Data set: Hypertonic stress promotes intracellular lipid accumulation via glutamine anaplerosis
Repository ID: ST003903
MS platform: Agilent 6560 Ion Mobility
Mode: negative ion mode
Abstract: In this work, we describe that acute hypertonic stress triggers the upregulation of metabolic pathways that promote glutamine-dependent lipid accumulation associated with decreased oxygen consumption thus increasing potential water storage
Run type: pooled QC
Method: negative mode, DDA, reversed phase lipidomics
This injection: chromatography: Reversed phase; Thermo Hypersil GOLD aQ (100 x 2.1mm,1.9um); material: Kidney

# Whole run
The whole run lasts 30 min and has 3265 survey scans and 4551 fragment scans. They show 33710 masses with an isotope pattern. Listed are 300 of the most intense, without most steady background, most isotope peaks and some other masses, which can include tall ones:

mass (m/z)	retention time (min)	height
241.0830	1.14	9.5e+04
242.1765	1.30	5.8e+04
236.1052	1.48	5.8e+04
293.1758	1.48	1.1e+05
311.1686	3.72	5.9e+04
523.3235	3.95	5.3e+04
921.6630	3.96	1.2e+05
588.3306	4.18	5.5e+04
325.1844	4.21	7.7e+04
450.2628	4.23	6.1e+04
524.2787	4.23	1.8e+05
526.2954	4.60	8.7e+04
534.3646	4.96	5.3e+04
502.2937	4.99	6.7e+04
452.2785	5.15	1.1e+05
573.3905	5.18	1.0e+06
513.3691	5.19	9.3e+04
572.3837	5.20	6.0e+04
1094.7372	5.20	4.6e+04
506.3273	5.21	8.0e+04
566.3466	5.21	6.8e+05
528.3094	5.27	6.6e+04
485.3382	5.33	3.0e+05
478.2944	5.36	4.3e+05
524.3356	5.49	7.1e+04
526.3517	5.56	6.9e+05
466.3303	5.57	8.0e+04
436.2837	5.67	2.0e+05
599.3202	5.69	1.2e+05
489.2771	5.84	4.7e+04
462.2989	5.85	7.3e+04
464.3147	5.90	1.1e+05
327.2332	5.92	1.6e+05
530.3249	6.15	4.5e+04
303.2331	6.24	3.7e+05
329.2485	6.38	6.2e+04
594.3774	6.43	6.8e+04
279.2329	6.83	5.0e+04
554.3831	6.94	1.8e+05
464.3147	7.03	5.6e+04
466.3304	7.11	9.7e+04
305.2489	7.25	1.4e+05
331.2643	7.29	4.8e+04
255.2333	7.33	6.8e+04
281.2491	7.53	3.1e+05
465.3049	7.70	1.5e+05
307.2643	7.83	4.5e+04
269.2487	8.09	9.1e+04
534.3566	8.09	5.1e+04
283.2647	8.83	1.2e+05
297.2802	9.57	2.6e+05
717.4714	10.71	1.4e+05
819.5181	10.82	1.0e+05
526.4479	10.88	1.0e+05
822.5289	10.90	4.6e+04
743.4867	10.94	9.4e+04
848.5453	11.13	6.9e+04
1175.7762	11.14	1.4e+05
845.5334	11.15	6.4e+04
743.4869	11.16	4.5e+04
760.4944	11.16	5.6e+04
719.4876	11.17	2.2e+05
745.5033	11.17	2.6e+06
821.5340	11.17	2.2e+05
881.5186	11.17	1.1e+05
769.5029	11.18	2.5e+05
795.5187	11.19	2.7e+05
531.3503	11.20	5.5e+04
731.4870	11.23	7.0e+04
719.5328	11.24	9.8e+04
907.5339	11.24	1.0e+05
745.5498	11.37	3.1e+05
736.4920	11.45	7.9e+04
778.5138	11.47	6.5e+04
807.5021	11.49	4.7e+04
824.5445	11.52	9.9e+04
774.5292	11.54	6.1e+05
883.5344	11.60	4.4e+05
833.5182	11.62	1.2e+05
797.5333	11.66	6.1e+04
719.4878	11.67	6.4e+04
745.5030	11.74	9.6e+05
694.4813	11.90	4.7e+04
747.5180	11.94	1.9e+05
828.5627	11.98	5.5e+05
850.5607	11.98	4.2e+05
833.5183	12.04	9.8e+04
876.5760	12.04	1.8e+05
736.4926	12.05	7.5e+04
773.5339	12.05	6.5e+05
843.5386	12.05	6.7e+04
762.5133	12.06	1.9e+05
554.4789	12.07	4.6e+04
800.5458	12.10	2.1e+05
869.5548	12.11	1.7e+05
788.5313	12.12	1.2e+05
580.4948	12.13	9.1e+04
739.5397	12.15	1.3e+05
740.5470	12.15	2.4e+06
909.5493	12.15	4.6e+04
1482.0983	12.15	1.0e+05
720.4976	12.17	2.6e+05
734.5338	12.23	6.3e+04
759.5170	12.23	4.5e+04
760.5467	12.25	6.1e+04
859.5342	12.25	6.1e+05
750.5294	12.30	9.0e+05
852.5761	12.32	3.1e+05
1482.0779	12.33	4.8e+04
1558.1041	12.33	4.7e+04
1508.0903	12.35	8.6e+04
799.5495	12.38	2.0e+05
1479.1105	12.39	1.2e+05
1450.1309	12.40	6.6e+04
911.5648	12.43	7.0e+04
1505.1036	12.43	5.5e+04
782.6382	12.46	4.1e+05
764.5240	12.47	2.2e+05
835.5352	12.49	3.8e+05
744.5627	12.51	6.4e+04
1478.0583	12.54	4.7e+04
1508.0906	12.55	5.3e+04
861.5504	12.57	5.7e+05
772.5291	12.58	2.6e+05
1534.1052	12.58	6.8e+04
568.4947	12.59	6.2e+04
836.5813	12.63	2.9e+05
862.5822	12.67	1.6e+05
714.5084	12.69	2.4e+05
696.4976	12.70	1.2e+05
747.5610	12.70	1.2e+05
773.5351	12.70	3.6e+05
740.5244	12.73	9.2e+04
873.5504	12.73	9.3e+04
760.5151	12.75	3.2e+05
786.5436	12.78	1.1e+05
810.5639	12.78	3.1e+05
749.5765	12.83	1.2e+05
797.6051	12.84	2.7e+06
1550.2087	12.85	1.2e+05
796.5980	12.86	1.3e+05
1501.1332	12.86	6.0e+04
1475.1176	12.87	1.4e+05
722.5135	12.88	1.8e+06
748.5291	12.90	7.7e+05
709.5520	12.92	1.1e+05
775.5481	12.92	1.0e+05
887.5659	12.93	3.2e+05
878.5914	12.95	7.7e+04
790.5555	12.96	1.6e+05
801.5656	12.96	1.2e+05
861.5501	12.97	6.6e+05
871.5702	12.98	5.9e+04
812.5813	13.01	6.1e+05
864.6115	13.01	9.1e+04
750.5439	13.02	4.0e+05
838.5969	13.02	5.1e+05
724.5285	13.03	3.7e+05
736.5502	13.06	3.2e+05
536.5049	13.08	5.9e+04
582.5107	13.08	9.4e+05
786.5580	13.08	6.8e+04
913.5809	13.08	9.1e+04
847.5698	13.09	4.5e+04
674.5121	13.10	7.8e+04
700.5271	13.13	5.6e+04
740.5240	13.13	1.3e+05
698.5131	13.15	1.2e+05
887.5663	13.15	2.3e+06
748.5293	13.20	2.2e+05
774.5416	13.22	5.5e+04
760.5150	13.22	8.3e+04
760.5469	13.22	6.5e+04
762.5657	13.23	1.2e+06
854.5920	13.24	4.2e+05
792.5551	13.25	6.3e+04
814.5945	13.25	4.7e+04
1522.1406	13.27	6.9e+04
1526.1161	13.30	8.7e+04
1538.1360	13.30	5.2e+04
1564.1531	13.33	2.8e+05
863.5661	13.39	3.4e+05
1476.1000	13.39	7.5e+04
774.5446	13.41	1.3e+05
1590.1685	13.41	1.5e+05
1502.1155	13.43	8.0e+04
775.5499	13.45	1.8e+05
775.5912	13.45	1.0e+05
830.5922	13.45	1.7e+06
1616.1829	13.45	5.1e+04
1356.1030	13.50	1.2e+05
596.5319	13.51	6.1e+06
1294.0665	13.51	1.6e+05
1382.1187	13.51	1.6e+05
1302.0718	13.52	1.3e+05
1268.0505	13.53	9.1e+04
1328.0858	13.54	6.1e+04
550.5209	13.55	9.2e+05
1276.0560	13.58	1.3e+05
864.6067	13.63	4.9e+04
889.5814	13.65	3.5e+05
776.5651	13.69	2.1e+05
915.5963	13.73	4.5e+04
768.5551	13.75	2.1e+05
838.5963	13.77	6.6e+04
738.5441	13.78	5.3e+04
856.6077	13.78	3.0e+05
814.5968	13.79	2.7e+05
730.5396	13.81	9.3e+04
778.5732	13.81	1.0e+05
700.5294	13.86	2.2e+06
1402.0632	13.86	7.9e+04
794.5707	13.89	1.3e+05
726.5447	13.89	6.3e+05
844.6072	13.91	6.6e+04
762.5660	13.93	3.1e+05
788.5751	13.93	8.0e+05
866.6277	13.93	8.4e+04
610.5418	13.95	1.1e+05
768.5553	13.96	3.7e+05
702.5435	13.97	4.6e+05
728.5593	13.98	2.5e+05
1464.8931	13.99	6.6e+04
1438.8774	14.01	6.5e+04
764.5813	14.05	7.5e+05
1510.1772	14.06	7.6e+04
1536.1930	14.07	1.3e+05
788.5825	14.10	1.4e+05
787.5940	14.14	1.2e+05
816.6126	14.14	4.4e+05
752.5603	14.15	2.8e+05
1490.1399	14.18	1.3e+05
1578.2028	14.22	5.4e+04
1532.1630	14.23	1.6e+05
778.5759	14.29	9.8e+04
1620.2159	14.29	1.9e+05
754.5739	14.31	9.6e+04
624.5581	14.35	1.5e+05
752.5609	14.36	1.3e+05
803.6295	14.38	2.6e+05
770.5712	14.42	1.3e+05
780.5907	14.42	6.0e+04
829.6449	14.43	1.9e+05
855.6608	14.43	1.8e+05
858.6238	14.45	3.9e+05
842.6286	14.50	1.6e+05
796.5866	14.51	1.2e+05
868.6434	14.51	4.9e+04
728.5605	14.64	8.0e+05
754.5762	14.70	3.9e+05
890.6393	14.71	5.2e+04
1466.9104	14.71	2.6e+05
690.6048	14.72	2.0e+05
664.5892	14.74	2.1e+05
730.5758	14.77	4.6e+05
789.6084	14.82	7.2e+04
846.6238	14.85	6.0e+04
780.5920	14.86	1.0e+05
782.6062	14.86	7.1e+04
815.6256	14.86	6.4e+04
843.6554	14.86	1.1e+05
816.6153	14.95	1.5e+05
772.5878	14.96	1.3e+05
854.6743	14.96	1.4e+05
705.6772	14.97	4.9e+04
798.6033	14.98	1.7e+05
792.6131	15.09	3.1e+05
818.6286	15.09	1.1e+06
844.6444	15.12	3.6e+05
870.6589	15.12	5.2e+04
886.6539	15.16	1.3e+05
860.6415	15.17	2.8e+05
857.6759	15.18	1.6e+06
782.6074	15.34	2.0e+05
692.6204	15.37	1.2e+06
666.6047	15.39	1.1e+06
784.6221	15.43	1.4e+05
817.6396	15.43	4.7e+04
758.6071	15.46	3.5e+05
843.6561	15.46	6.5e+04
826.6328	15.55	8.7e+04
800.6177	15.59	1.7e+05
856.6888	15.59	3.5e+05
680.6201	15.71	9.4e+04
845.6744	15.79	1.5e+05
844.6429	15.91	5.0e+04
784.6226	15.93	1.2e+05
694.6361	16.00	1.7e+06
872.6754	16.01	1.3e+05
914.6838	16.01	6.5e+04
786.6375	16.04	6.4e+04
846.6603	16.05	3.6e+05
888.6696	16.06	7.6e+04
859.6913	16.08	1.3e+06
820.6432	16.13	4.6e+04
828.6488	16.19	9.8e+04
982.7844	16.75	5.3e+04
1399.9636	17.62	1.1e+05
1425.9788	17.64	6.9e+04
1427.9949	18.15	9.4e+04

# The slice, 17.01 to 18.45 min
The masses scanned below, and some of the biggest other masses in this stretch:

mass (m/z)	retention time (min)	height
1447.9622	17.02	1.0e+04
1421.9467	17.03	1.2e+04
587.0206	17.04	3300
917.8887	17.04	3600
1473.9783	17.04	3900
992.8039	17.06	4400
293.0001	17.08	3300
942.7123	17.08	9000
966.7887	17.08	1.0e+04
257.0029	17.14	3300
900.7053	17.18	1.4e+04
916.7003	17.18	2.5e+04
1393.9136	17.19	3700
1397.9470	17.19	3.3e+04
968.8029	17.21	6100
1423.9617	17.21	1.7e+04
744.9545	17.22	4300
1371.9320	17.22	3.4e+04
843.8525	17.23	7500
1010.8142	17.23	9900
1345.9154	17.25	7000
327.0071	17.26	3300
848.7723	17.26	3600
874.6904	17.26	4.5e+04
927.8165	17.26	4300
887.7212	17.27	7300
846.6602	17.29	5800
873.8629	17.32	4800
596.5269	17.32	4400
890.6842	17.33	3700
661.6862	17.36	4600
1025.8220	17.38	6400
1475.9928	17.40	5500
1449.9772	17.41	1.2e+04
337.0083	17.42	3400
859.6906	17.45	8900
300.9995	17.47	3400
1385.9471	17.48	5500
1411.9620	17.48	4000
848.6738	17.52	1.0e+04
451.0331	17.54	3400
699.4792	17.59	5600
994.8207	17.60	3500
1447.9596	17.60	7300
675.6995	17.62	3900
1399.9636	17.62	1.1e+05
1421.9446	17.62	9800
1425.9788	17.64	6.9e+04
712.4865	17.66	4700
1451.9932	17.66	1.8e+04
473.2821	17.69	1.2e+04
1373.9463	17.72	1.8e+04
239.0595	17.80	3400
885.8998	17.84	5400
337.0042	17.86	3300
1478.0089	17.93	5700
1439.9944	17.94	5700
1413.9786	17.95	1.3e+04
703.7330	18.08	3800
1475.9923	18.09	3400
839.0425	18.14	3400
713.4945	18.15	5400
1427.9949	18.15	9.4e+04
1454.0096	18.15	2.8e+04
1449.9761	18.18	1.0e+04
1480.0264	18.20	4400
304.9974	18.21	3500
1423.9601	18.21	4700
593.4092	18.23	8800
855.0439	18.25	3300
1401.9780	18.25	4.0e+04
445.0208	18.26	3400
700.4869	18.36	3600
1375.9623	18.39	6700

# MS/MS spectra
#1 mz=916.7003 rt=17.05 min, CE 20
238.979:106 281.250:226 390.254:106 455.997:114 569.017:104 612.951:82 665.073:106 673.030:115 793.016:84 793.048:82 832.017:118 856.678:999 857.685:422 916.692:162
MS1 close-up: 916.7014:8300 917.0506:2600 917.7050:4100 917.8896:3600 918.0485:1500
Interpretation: Likely the lipid PE 44:1 (C49H96NO8P, [M+CH3COO]-). Confidence 0.75.
Peak formulas, by exact mass: 916.692 precursor; 856.678 C49H95NO8P- loss of C2H4O2

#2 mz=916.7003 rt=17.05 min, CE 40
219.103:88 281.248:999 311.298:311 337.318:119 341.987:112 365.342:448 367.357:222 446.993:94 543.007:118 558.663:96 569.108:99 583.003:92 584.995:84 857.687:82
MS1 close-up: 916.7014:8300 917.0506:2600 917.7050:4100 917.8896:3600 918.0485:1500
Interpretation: [M+HCOO]- of PC 18:1_24:0, C50H98NO8P (rule-based lipid annotation).
Peak formulas, by exact mass: 367.357 C24H47O2-; 365.342 C24H45O2-; 281.248 C18H33O2-

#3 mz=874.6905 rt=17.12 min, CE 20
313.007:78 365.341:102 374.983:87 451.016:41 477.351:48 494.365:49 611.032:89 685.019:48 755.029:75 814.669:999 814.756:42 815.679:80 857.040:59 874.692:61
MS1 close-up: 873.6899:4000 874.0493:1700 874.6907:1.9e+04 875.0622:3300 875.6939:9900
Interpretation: Composition C49H97NO9P-; not identified further. Confidence 0.92. Likely class: Glycerophospholipids.
Peak formulas, by exact mass: 874.692 precursor; 814.669 C47H93NO7P- loss of C2H4O2; 477.351 C36H45-; 365.341 C24H45O2-

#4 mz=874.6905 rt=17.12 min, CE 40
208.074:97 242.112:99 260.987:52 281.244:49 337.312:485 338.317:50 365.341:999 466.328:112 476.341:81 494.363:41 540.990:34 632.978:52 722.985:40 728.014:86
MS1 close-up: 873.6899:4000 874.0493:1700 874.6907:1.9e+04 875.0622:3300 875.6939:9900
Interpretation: Likely the lipid PE O-42:1 (C47H94NO7P, [M+CH3COO]-). Confidence 0.75.
Peak formulas, by exact mass: 466.328 C23H49NO6P-; 365.341 C24H45O2-; 208.074 C7H15NO4P-

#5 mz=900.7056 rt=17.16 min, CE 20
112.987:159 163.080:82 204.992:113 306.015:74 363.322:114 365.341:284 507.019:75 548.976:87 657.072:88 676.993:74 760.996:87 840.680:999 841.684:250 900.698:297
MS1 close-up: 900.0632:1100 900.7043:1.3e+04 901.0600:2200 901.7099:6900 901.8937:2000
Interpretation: Tentatively the lipid PE O-44:2 (C49H96NO7P, [M+CH3COO]-). Confidence 0.58.
Peak formulas, by exact mass: 900.698 precursor; 840.680 C49H95NO7P- loss of C2H4O2; 365.341 C24H45O2-; 112.987 C4HO4-

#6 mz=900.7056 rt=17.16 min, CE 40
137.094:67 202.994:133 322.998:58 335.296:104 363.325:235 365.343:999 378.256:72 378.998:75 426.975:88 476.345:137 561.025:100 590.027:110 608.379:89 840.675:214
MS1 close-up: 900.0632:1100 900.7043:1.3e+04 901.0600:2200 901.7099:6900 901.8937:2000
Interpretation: Tentative composition C51H99NO9P-. A better scan would help confirm this.

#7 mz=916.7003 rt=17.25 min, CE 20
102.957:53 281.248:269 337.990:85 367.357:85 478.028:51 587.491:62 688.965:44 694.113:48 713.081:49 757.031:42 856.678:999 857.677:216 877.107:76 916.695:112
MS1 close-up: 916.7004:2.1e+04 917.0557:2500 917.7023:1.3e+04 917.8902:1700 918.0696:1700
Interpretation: Level 3: PC 18:1_24:0 | C50H98NO8P | [M+HCOO]-. Double-bond positions are not determined.
Peak formulas, by exact mass: 916.695 precursor; 856.678 C49H95NO8P- loss of C2H4O2; 367.357 C24H47O2-; 281.248 C18H33O2-

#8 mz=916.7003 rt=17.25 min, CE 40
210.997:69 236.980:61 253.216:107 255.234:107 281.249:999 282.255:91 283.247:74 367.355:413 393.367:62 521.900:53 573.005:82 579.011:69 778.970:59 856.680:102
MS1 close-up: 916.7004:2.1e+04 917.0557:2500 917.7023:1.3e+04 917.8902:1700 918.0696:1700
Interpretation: PC 18:1_24:0, C50H98NO8P, [M+HCOO]-; phosphatidylcholine by its class-specific fragments.
Peak formulas, by exact mass: 856.680 C49H95NO8P- loss of C2H4O2; 253.216 C16H29O2-; 236.980 C6H6O8P-

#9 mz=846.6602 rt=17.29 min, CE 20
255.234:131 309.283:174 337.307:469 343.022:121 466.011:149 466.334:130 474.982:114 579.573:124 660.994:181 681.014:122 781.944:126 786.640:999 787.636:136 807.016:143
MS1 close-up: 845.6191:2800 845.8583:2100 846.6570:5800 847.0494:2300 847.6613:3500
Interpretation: Tentative composition C47H93NO9P-.

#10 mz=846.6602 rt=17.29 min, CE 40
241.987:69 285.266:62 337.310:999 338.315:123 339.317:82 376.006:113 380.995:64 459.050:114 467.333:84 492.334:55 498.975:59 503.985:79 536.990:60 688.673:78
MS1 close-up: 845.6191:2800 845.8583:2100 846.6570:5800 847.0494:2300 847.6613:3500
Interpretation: Likely the lipid PC O-38:1 (C46H92NO7P, [M+HCOO]-). Confidence 0.75.
Peak formulas, by exact mass: 337.310 C22H41O2-

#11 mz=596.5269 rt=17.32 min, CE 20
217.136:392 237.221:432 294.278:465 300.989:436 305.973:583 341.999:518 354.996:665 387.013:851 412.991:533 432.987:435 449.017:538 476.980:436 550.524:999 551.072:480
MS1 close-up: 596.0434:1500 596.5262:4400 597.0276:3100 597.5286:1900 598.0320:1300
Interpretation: Tentative composition C36H70NO5-. Some main peaks are unassigned, so the spectrum may be mixed. The spectrum may be mixed.

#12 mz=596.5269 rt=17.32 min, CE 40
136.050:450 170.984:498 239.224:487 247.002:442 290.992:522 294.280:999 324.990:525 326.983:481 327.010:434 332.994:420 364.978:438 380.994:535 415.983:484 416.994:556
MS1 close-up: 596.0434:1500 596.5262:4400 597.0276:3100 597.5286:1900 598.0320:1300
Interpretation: Tentative composition C36H70NO5-. A better scan would help confirm this. Some main peaks are unassigned, so the spectrum may be mixed. The spectrum may be mixed.

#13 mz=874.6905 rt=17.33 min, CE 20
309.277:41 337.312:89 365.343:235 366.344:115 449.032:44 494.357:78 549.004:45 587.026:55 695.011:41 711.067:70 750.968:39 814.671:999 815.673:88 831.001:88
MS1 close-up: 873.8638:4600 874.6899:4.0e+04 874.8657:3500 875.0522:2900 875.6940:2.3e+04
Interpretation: Tentative composition C49H97NO9P-.

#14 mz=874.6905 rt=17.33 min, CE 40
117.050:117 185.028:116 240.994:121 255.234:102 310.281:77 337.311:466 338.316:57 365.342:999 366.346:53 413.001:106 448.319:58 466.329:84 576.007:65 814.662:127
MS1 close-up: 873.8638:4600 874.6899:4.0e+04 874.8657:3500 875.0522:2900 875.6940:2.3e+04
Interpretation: Likely the lipid PE O-42:1 (C47H94NO7P, [M+CH3COO]-). Confidence 0.75.
Peak formulas, by exact mass: 466.329 C23H49NO6P-; 448.319 C23H47NO5P-; 365.342 C24H45O2-; 337.311 C22H41O2-

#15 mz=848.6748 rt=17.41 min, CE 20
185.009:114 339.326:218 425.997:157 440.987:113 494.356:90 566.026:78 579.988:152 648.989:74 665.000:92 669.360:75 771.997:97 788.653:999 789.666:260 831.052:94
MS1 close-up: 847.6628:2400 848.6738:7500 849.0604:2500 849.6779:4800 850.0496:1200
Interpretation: Tentatively the lipid PE O-40:0 (C45H92NO7P, [M+CH3COO]-). Confidence 0.58.
Peak formulas, by exact mass: 788.653 C45H91NO7P- loss of C2H4O2; 339.326 C22H43O2-; 185.009 C7H5O6-

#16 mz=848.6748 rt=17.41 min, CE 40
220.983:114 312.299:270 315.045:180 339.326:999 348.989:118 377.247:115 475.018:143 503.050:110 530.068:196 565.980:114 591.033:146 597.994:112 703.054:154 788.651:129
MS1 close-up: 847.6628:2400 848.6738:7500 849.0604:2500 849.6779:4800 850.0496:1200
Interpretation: Tentative composition C47H95NO9P-.

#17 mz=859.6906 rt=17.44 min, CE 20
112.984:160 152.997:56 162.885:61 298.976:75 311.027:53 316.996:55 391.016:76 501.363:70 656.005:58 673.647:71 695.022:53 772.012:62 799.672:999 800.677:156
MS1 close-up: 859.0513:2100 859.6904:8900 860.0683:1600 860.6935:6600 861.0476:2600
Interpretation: Composition C48H96N2O8P-; not identified further.

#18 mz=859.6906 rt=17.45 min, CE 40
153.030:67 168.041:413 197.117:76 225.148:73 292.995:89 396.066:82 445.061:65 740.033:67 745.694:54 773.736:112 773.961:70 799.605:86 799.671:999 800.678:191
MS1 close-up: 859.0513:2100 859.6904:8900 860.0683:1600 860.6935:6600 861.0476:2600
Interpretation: Tentative composition C48H96N2O8P-.

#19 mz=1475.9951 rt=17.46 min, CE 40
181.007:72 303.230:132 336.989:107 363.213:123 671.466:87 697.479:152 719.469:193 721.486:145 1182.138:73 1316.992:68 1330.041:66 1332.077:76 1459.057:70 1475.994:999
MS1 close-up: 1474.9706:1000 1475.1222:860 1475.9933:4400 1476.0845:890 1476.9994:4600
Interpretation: Tentative composition C83H145O17P2-.

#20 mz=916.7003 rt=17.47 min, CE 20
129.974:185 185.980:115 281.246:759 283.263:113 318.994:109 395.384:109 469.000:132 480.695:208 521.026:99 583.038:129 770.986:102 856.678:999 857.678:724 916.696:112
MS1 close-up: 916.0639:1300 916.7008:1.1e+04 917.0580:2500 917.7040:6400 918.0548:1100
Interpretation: Tentative composition C51H99NO10P-. A better scan would help confirm this.

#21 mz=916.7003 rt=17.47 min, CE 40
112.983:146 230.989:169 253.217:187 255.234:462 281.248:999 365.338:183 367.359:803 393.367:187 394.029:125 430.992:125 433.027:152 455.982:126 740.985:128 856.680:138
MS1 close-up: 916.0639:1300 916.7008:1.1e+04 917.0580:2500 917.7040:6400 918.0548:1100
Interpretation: Lipid: PC 18:1_24:0 (C50H98NO8P, [M+HCOO]-).
Peak formulas, by exact mass: 856.680 C49H95NO8P- loss of C2H4O2; 281.248 C18H33O2-; 253.217 C16H29O2-

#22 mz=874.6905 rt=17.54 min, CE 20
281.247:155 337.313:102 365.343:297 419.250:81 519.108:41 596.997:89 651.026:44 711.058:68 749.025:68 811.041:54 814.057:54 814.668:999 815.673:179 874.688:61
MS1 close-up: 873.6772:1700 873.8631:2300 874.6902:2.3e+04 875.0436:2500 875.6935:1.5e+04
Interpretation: Tentatively the lipid PE O-42:1 (C47H94NO7P, [M+CH3COO]-). Confidence 0.58.
Peak formulas, by exact mass: 874.688 precursor; 814.668 C47H93NO7P- loss of C2H4O2; 281.247 C18H33O2-

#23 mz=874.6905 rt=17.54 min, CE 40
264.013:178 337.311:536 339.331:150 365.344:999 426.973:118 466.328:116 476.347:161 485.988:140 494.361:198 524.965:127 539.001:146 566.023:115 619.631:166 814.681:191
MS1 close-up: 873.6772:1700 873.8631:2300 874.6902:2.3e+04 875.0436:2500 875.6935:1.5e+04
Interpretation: Tentative composition C49H97NO9P-.

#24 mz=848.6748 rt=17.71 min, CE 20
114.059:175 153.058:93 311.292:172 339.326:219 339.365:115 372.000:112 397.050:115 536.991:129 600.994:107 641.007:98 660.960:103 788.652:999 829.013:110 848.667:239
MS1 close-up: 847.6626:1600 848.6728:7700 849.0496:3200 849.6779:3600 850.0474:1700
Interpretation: Tentatively the lipid PE O-40:0 (C45H92NO7P, [M+CH3COO]-). Confidence 0.58.
Peak formulas, by exact mass: 848.667 precursor; 788.652 C45H91NO7P- loss of C2H4O2; 339.326 C22H43O2-

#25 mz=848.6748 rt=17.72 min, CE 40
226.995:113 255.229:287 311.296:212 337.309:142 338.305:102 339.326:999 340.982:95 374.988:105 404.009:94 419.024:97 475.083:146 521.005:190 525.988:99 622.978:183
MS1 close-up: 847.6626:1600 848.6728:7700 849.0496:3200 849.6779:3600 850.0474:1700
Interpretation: Likely the lipid PC O-38:0 (C46H94NO7P, [M+HCOO]-).

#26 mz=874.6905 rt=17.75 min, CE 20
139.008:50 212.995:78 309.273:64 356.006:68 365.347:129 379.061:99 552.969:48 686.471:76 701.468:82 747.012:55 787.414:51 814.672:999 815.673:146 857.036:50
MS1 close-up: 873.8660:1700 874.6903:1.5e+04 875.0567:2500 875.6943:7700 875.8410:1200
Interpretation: Composition C49H97NO9P-; not identified further.

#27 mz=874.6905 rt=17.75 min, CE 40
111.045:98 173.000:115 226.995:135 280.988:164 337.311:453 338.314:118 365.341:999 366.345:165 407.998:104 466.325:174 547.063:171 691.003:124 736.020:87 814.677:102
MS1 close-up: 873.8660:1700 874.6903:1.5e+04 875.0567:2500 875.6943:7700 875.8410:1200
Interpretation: Tentative composition C49H97NO9P-. Confidence 0.81.
Peak formulas, by exact mass: 365.341 C24H45O2-; 337.311 C22H41O2-; 226.995 C5H8O8P-; 173.000 C6H6O4P-; 111.045 C6H7O2-

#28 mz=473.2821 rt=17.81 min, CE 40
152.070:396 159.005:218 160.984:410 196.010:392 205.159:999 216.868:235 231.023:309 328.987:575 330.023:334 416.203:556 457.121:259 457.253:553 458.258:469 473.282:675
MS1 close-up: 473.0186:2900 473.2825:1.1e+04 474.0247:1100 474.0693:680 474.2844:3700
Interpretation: Tentative composition C28H42O4P-. Some main peaks are unassigned, so the spectrum may be mixed.

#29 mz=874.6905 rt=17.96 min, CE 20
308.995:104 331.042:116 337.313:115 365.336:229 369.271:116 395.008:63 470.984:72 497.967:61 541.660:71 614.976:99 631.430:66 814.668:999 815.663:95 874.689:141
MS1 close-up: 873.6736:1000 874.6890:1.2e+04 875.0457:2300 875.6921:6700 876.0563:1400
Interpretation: Composition C49H97NO9P-; not identified further. Confidence 0.92. Likely class: Glycerophospholipids.
Peak formulas, by exact mass: 874.689 precursor; 814.668 C47H93NO7P- loss of C2H4O2; 631.430 C34H64O8P-

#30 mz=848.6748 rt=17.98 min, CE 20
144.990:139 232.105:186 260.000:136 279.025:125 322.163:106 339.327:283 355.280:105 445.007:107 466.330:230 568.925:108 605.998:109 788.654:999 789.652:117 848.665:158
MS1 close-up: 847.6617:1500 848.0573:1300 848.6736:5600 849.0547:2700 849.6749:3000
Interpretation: Tentatively the lipid PE O-40:0 (C45H92NO7P, [M+CH3COO]-). Confidence 0.64.
Peak formulas, by exact mass: 848.665 precursor; 788.654 C45H91NO7P- loss of C2H4O2; 339.327 C22H43O2-; 144.990 CH6O6P-

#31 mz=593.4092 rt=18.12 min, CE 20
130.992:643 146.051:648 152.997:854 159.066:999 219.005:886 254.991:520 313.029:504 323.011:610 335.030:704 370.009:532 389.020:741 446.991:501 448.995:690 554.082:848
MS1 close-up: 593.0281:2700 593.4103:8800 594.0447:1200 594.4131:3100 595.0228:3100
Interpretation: Unknown.

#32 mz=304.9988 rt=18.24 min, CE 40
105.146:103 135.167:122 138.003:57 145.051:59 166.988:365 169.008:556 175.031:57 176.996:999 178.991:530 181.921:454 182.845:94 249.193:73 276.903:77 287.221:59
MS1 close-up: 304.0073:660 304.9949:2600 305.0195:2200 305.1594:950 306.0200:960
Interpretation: Unassigned.

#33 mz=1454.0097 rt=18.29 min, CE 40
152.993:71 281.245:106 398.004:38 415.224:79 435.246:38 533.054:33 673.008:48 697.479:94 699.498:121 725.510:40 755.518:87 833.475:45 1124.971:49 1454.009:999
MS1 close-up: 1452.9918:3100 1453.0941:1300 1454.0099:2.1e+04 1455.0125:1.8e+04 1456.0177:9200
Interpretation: Tentative composition C81H147O17P2-. This spectrum alone may not be enough to confirm it.

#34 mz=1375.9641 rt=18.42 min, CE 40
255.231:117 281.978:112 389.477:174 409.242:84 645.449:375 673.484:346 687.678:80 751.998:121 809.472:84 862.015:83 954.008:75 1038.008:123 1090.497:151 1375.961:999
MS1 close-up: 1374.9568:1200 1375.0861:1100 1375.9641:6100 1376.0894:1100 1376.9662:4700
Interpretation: Tentative composition C75H141O17P2-.

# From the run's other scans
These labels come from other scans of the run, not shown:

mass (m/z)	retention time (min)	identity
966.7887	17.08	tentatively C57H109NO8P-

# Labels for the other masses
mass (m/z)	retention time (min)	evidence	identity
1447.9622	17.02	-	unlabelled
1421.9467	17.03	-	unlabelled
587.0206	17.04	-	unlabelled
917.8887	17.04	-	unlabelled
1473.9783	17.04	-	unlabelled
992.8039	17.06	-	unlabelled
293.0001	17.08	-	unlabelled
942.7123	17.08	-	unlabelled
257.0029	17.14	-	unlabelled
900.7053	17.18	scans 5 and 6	tentatively PE O-44:2, C49H96NO7P [M+CH3COO]-
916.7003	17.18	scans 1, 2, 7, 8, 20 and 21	likely PE 44:1, C49H96NO8P [M+CH3COO]-
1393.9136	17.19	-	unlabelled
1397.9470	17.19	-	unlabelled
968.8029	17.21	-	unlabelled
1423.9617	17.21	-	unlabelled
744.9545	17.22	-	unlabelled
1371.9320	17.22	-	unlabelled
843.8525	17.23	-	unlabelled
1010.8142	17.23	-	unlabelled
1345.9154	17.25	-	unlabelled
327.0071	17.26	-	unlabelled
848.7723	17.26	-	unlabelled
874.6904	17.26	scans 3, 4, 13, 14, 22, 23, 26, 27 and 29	likely PE O-42:1, C47H94NO7P [M+CH3COO]-
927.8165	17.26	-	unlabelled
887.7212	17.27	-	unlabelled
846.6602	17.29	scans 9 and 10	likely PC O-38:1, C46H92NO7P [M+HCOO]-
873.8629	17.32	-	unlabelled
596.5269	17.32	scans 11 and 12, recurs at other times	tentatively C36H70NO5- (the spectrum may be mixed) (perhaps background, or a peak's tail)
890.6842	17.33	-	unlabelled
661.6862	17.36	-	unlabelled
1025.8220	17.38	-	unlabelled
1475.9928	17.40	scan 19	tentatively C83H145O17P2-
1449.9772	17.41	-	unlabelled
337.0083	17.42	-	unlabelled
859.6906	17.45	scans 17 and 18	probably C48H96N2O8P-
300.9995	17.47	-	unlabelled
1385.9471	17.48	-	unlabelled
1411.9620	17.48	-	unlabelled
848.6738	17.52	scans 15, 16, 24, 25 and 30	likely PC O-38:0, C46H94NO7P [M+HCOO]-
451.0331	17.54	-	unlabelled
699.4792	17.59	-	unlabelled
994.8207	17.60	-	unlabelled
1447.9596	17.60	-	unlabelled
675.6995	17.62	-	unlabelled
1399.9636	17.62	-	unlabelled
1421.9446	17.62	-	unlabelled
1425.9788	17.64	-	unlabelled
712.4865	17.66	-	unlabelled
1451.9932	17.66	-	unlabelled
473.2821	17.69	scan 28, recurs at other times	tentatively C28H42O4P- (the spectrum may be mixed) (perhaps background, or a peak's tail)
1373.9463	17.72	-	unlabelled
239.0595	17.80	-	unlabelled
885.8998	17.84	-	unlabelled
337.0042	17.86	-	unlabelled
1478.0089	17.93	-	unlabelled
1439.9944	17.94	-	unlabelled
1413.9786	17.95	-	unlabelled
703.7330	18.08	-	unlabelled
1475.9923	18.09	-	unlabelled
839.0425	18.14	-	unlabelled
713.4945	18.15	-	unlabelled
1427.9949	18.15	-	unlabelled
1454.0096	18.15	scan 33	tentatively C81H147O17P2-
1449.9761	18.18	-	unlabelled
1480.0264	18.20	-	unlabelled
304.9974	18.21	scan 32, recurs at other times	unlabelled (perhaps background, or a peak's tail)
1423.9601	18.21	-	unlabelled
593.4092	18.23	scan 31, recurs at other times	unlabelled (perhaps background, or a peak's tail)
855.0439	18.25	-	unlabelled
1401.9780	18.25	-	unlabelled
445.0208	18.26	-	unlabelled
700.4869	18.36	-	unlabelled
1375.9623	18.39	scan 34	tentatively C75H141O17P2-